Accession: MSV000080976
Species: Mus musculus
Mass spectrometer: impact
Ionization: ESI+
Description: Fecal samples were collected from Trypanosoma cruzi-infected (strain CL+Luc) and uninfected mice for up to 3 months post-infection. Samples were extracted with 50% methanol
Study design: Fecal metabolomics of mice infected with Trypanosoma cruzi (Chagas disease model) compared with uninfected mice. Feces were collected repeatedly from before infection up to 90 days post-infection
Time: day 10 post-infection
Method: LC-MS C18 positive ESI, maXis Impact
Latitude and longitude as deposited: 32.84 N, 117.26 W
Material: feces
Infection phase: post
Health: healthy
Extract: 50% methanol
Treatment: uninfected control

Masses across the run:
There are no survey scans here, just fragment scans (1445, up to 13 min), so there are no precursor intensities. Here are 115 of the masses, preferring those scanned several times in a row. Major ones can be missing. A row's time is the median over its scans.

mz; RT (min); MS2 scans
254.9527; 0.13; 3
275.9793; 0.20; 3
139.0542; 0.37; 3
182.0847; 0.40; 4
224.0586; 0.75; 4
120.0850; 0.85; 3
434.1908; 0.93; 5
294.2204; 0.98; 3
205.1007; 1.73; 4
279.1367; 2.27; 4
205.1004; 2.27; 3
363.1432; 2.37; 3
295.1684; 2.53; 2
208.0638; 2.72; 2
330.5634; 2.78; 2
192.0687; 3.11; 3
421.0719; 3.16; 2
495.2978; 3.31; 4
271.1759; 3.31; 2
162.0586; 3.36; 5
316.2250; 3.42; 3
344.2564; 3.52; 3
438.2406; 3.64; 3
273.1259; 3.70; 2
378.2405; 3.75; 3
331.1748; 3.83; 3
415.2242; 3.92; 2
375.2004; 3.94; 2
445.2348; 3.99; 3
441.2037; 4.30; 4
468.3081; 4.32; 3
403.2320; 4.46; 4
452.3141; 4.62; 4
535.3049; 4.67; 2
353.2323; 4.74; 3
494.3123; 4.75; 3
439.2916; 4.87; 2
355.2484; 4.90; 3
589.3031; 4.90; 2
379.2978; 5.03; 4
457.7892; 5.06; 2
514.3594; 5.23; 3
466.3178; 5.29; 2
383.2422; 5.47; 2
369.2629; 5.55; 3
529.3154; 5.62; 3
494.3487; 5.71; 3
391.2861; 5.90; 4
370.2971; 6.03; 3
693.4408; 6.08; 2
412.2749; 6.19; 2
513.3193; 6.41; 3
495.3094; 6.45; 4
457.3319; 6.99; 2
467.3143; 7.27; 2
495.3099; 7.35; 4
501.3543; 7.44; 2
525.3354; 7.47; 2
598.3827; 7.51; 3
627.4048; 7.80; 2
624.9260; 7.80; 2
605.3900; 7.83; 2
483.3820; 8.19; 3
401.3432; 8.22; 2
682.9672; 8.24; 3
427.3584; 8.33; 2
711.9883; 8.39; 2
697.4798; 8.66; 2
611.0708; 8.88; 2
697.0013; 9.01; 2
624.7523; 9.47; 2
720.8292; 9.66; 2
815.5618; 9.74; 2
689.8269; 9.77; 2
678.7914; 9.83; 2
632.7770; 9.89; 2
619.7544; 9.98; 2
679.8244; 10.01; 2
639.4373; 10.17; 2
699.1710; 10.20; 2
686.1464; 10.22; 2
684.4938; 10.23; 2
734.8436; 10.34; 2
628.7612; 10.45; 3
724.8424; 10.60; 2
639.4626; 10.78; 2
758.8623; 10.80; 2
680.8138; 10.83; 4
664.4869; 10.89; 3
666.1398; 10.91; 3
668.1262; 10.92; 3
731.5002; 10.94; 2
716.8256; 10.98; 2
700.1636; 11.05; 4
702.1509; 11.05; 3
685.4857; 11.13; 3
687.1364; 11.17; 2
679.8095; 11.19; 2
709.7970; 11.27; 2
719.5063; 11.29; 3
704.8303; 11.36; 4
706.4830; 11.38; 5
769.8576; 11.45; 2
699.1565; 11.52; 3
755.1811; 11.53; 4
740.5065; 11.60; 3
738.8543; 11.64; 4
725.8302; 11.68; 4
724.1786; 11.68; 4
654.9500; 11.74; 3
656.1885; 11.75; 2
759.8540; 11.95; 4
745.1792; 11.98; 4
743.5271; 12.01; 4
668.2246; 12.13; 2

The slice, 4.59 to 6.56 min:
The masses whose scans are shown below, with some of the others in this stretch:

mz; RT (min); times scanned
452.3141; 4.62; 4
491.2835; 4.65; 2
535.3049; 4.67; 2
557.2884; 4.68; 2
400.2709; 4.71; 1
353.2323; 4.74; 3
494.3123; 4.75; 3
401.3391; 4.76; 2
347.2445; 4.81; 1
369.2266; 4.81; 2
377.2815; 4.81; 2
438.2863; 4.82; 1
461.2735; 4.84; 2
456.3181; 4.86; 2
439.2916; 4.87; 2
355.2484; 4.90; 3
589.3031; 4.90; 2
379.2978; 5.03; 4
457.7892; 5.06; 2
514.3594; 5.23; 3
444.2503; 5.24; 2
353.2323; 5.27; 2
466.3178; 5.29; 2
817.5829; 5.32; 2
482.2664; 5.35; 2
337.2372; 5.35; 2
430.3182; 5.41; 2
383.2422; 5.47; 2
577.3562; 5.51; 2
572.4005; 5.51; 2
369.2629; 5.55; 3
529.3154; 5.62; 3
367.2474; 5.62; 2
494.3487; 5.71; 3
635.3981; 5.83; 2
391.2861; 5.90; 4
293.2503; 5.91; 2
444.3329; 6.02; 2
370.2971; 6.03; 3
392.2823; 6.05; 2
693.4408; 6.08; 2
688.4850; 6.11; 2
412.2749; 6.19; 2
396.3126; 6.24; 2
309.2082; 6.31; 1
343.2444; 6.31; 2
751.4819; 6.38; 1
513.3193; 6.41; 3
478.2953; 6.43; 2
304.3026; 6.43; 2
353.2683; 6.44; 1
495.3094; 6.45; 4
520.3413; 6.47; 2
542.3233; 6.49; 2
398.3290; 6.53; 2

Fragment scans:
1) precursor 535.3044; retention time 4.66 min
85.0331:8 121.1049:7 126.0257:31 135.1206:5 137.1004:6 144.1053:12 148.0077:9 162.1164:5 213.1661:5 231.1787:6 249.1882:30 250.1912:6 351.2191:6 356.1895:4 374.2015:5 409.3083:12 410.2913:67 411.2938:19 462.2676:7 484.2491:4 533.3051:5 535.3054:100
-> Tentative composition C25H47N2O8S+. Confidence 0.64.
Ranked candidates for C25H46N2O8S [M+H]+: C[N+](C)(C)CC(CC(=O)[O-])OC(=O)CCCCCCCC=CCCCCCC(=O)NCCS(=O)(=O)O (in silico), p=0.22; something else, p=0.78
Annotated peaks: m/z 126.0257 C5H6N2S+•; m/z 231.1787 C13H27OS+; m/z 249.1882 C13H29O2S+; m/z 351.2191 C20H31O5+; m/z 356.1895 C18H30NO4S+; m/z 374.2015 C18H32NO5S+; m/z 409.3083 C23H41N2O4+; m/z 410.2913 C23H40NO5+; m/z 535.3054 C25H47N2O8S+ precursor

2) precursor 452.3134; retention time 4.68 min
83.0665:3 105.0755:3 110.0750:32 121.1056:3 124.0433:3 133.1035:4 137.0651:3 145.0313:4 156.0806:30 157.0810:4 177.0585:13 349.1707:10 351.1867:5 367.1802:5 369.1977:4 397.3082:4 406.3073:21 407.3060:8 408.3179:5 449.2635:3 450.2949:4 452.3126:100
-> Tentative composition C24H42N3O5+.

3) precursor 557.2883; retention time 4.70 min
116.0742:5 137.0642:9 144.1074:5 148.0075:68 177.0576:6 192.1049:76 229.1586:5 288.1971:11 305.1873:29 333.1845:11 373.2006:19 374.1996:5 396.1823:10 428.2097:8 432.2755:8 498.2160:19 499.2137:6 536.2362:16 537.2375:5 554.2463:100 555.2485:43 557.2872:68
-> Tentative composition C25H46N2NaO8S+. Another ion of the same compound would help confirm this. Confidence 0.74.
Annotated peaks: m/z 137.0642 C5H13O2S+; m/z 148.0075 C4H6NO3S+; m/z 192.1049 C8H18NO2S+; m/z 229.1586 C16H21O+; m/z 288.1971 C18H26NO2+; m/z 396.1823 C18H31NNaO5S+; m/z 498.2160 C22H37NNaO8S+; m/z 557.2872 C25H46N2NaO8S+ precursor

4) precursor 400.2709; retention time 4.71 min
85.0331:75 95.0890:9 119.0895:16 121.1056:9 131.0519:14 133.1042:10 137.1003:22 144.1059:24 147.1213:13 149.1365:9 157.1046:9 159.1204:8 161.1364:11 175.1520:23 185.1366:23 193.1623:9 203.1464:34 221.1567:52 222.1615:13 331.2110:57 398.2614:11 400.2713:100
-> The ion is C21H38NO6+. Much of the strong signal is not assigned to this ion.

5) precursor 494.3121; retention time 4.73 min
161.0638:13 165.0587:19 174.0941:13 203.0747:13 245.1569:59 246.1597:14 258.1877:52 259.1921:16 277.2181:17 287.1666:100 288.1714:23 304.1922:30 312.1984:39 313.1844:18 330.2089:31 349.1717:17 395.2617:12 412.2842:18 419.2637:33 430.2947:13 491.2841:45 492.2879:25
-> Tentative composition C27H44NO7+. This spectrum alone may not be enough to confirm it.

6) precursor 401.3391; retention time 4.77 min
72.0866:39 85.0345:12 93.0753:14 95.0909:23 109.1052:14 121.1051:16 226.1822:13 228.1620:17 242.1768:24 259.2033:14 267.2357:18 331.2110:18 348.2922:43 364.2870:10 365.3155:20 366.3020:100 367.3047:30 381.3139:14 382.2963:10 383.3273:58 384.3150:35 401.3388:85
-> C22H45N2O4+; most likely C22H44N2O4 as [M+H]+. No structure assigned.

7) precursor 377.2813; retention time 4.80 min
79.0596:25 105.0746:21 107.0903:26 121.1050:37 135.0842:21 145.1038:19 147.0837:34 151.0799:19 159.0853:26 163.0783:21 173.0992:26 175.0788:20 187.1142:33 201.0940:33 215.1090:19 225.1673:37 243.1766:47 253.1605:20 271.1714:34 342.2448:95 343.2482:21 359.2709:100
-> Tentative composition C22H37N2O3+. This scan alone may not settle the call. Much of the strong signal is not assigned to this ion.

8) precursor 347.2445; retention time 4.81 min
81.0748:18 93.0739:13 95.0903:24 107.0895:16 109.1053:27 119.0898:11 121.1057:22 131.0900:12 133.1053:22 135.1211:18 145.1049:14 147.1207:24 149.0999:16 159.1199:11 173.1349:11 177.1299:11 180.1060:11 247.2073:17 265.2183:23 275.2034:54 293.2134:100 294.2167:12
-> The ion is C18H35O6+. This scan alone may not settle the call. Much of the strong signal is not assigned to this ion.

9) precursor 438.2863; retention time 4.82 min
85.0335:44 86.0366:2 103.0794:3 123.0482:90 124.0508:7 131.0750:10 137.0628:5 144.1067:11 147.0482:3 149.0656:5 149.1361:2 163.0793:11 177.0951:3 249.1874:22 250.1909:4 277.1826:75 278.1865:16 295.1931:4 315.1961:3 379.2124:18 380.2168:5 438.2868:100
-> Tentative composition C24H40NO6+. This scan alone may not settle the call. Much of the strong signal is not assigned to this ion.

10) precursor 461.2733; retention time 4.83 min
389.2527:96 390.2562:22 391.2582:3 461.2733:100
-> C21H42NaO9+; most likely C21H42O9 as [M+Na]+. No structure assigned. Confidence 0.78.
Ranked candidates for C21H42O9 [M+Na]+: CC(O)COC(C)COC(C)COC(C)COC(C)COC(C)COCCC(=O)O, p=0.24; CC(O)COC(C)COC(C)COC(C)COC(C)COC(C)COC(C)C(=O)O (in silico), p=0.11; something else, p=0.65

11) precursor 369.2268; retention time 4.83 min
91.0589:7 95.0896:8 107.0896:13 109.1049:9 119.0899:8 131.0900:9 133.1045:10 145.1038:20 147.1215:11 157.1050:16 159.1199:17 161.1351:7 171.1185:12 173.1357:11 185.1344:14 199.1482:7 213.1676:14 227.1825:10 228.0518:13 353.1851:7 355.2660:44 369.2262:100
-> The ion is C18H34NaO6+. Another ion of the same compound would help confirm this. Much of the strong signal is not assigned to this ion.

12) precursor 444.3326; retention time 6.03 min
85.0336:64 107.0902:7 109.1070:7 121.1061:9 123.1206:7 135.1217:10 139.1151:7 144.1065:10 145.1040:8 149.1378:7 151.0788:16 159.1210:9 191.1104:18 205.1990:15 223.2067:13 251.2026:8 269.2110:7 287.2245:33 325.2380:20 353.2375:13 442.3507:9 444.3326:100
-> Tentative composition C24H46NO6+.

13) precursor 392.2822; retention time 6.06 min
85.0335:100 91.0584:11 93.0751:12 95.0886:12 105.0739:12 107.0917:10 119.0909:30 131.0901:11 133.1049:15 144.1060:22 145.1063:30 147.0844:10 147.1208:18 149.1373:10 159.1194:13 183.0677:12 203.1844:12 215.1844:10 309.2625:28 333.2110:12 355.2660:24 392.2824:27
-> Tentative composition C23H38NO4+. This scan alone may not settle the call. Much of the strong signal is not assigned to this ion.

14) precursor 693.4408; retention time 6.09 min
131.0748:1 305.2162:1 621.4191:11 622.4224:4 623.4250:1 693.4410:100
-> C33H66NaO13+; most likely C33H66O13 as [M+Na]+. No structure assigned. Another ion of the same compound would help confirm this. Confidence 0.87.
Annotated peaks: m/z 621.4191 C30H62NaO11+; m/z 693.4410 C33H66NaO13+ precursor

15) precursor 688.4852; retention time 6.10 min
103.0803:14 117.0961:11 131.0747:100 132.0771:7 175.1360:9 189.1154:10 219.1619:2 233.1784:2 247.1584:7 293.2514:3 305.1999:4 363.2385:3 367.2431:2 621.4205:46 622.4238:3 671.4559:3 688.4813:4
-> Elutes with scan 14, and the two masses fit one molecule, C33H66O13, as [M+Na]+ there and [M+NH4]+ here. So this ion is probably C33H70NO13+.

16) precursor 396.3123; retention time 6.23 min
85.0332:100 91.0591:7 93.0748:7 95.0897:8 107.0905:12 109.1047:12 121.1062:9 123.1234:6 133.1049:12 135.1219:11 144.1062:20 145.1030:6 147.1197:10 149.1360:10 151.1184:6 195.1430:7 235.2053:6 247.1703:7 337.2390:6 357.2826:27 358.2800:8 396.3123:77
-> The ion is C23H42NO4+. This scan alone may not settle the call. Much of the strong signal is not assigned to this ion.

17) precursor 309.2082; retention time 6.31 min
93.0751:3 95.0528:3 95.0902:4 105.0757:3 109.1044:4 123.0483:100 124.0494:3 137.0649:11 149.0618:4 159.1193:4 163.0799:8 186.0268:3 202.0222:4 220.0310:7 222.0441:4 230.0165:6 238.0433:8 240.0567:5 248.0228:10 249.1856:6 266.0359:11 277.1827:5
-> Tentative composition C18H29O4+. This spectrum alone may not be enough to confirm it. Much of the strong signal is not assigned to this ion.

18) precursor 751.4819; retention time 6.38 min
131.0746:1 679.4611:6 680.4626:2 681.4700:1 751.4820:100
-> Tentative composition C36H72NaO14+. Another ion of the same compound would help confirm this. Confidence 0.76.
Annotated peaks: m/z 679.4611 C33H68NaO12+; m/z 751.4820 C36H72NaO14+ precursor

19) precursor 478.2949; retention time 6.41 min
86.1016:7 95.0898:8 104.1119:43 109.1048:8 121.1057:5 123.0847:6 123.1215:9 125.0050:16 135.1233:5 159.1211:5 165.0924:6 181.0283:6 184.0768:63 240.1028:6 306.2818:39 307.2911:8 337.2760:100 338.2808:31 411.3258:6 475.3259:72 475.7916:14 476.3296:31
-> The ion is C23H45NO7P+.

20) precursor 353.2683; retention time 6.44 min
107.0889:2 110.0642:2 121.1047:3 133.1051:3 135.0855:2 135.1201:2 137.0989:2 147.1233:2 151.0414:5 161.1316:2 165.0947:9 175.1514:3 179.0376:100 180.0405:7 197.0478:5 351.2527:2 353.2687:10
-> Tentative composition C21H37O4+. This scan alone may not settle the call. Much of the strong signal is not assigned to this ion.

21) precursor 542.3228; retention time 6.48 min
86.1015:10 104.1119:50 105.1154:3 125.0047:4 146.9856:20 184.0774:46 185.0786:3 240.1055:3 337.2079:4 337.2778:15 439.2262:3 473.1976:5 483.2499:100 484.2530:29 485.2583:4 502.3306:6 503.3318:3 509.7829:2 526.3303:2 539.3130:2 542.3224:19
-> A weak lead: LPC 18:2, C26H50NO7P, [M+Na]+. Confidence 0.70.
Annotated peaks: m/z 146.9856 C4H4O4P+; m/z 337.2778 C24H35N+•; m/z 483.2499 C23H41NaO7P+; m/z 542.3224 C26H50NNaO7P+ precursor

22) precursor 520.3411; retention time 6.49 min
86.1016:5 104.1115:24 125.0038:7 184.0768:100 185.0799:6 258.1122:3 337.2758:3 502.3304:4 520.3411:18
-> Appears at about the same time as scan 21, and the two masses fit one molecule, C26H50NO7P, as [M+Na]+ there and [M+H]+ here. The ion is then C26H51NO7P+.
Annotated peaks: m/z 184.0768 C12H10NO+; m/z 520.3411 C26H51NO7P+ precursor

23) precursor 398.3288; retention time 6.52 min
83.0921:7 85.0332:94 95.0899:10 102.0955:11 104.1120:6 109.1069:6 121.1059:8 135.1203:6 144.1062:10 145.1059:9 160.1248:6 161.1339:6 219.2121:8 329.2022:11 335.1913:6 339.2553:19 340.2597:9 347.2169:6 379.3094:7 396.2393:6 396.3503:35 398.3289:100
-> Tentative composition C23H44NO4+. Much of the strong signal is not assigned to this ion.

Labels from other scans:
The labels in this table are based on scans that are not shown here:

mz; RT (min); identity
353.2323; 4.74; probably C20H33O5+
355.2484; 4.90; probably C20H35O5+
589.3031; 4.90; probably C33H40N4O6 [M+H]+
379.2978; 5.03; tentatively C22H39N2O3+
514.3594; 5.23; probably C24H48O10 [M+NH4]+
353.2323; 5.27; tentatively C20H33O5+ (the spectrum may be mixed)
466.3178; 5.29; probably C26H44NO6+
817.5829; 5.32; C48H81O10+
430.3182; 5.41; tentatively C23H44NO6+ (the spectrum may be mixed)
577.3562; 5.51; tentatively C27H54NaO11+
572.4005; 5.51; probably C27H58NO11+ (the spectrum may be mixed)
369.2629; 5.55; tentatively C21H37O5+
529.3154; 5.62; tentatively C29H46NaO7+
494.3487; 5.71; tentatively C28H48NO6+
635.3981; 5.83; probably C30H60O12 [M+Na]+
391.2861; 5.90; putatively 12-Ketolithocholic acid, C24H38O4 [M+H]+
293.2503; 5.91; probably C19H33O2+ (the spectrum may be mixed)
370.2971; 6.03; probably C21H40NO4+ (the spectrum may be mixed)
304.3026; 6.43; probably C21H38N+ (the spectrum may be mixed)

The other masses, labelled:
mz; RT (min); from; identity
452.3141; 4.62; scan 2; tentatively C24H42N3O5+
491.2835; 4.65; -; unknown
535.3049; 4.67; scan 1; tentatively C25H47N2O8S+
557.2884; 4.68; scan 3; tentatively C25H46N2NaO8S+
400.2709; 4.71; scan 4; probably C21H38NO6+ (the spectrum may be mixed)
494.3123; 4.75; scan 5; tentatively C27H44NO7+
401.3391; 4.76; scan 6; probably C22H44N2O4 [M+H]+
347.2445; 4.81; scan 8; probably C18H35O6+ (the spectrum may be mixed)
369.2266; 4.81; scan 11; probably C18H34NaO6+ (the spectrum may be mixed)
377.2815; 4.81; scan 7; tentatively C22H37N2O3+ (the spectrum may be mixed)
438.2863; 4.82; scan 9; tentatively C24H40NO6+ (the spectrum may be mixed)
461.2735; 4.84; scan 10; probably C21H42O9 [M+Na]+
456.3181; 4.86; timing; probably [M+NH4]+ of the molecule that gives 461.2735 (C21H42O9)
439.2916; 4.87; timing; probably [M+H]+ of the molecule that gives 461.2735 (C21H42O9)
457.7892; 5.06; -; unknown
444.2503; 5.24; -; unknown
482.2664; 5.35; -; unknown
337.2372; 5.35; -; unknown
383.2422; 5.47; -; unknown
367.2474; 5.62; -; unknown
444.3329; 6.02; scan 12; tentatively C24H46NO6+
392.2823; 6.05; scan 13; tentatively C23H38NO4+ (the spectrum may be mixed)
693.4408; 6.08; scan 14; probably C33H66O13 [M+Na]+
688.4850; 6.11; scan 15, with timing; probably [M+NH4]+ of the molecule that gives 693.4408 (C33H66O13)
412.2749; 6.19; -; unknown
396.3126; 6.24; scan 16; probably C23H42NO4+ (the spectrum may be mixed)
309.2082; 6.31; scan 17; tentatively C18H29O4+ (the spectrum may be mixed)
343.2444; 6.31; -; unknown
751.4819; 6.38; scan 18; tentatively C36H72NaO14+
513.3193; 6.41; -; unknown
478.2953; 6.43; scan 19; probably C23H45NO7P+
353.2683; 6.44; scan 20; tentatively C21H37O4+ (the spectrum may be mixed)
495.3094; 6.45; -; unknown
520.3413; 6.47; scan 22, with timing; probably [M+H]+ of the molecule that gives 542.3233 (tentatively LPC 18:2)
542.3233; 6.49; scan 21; tentatively LPC 18:2, C26H50NO7P [M+Na]+
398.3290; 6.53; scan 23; tentatively C23H44NO4+ (the spectrum may be mixed)

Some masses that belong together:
- At 4.84 min, 3 masses probably come from one molecule, C21H42O9: 461.2735 [M+Na]+, 439.2916 [M+H]+ and 456.3181 [M+NH4]+.
- At 6.08 min, 2 masses probably come from one molecule, C33H66O13: 693.4408 [M+Na]+ and 688.4850 [M+NH4]+.
- At 6.49 min, 2 masses probably come from one molecule, tentatively LPC 18:2 (C26H50NO7P): 542.3233 [M+Na]+ and 520.3413 [M+H]+.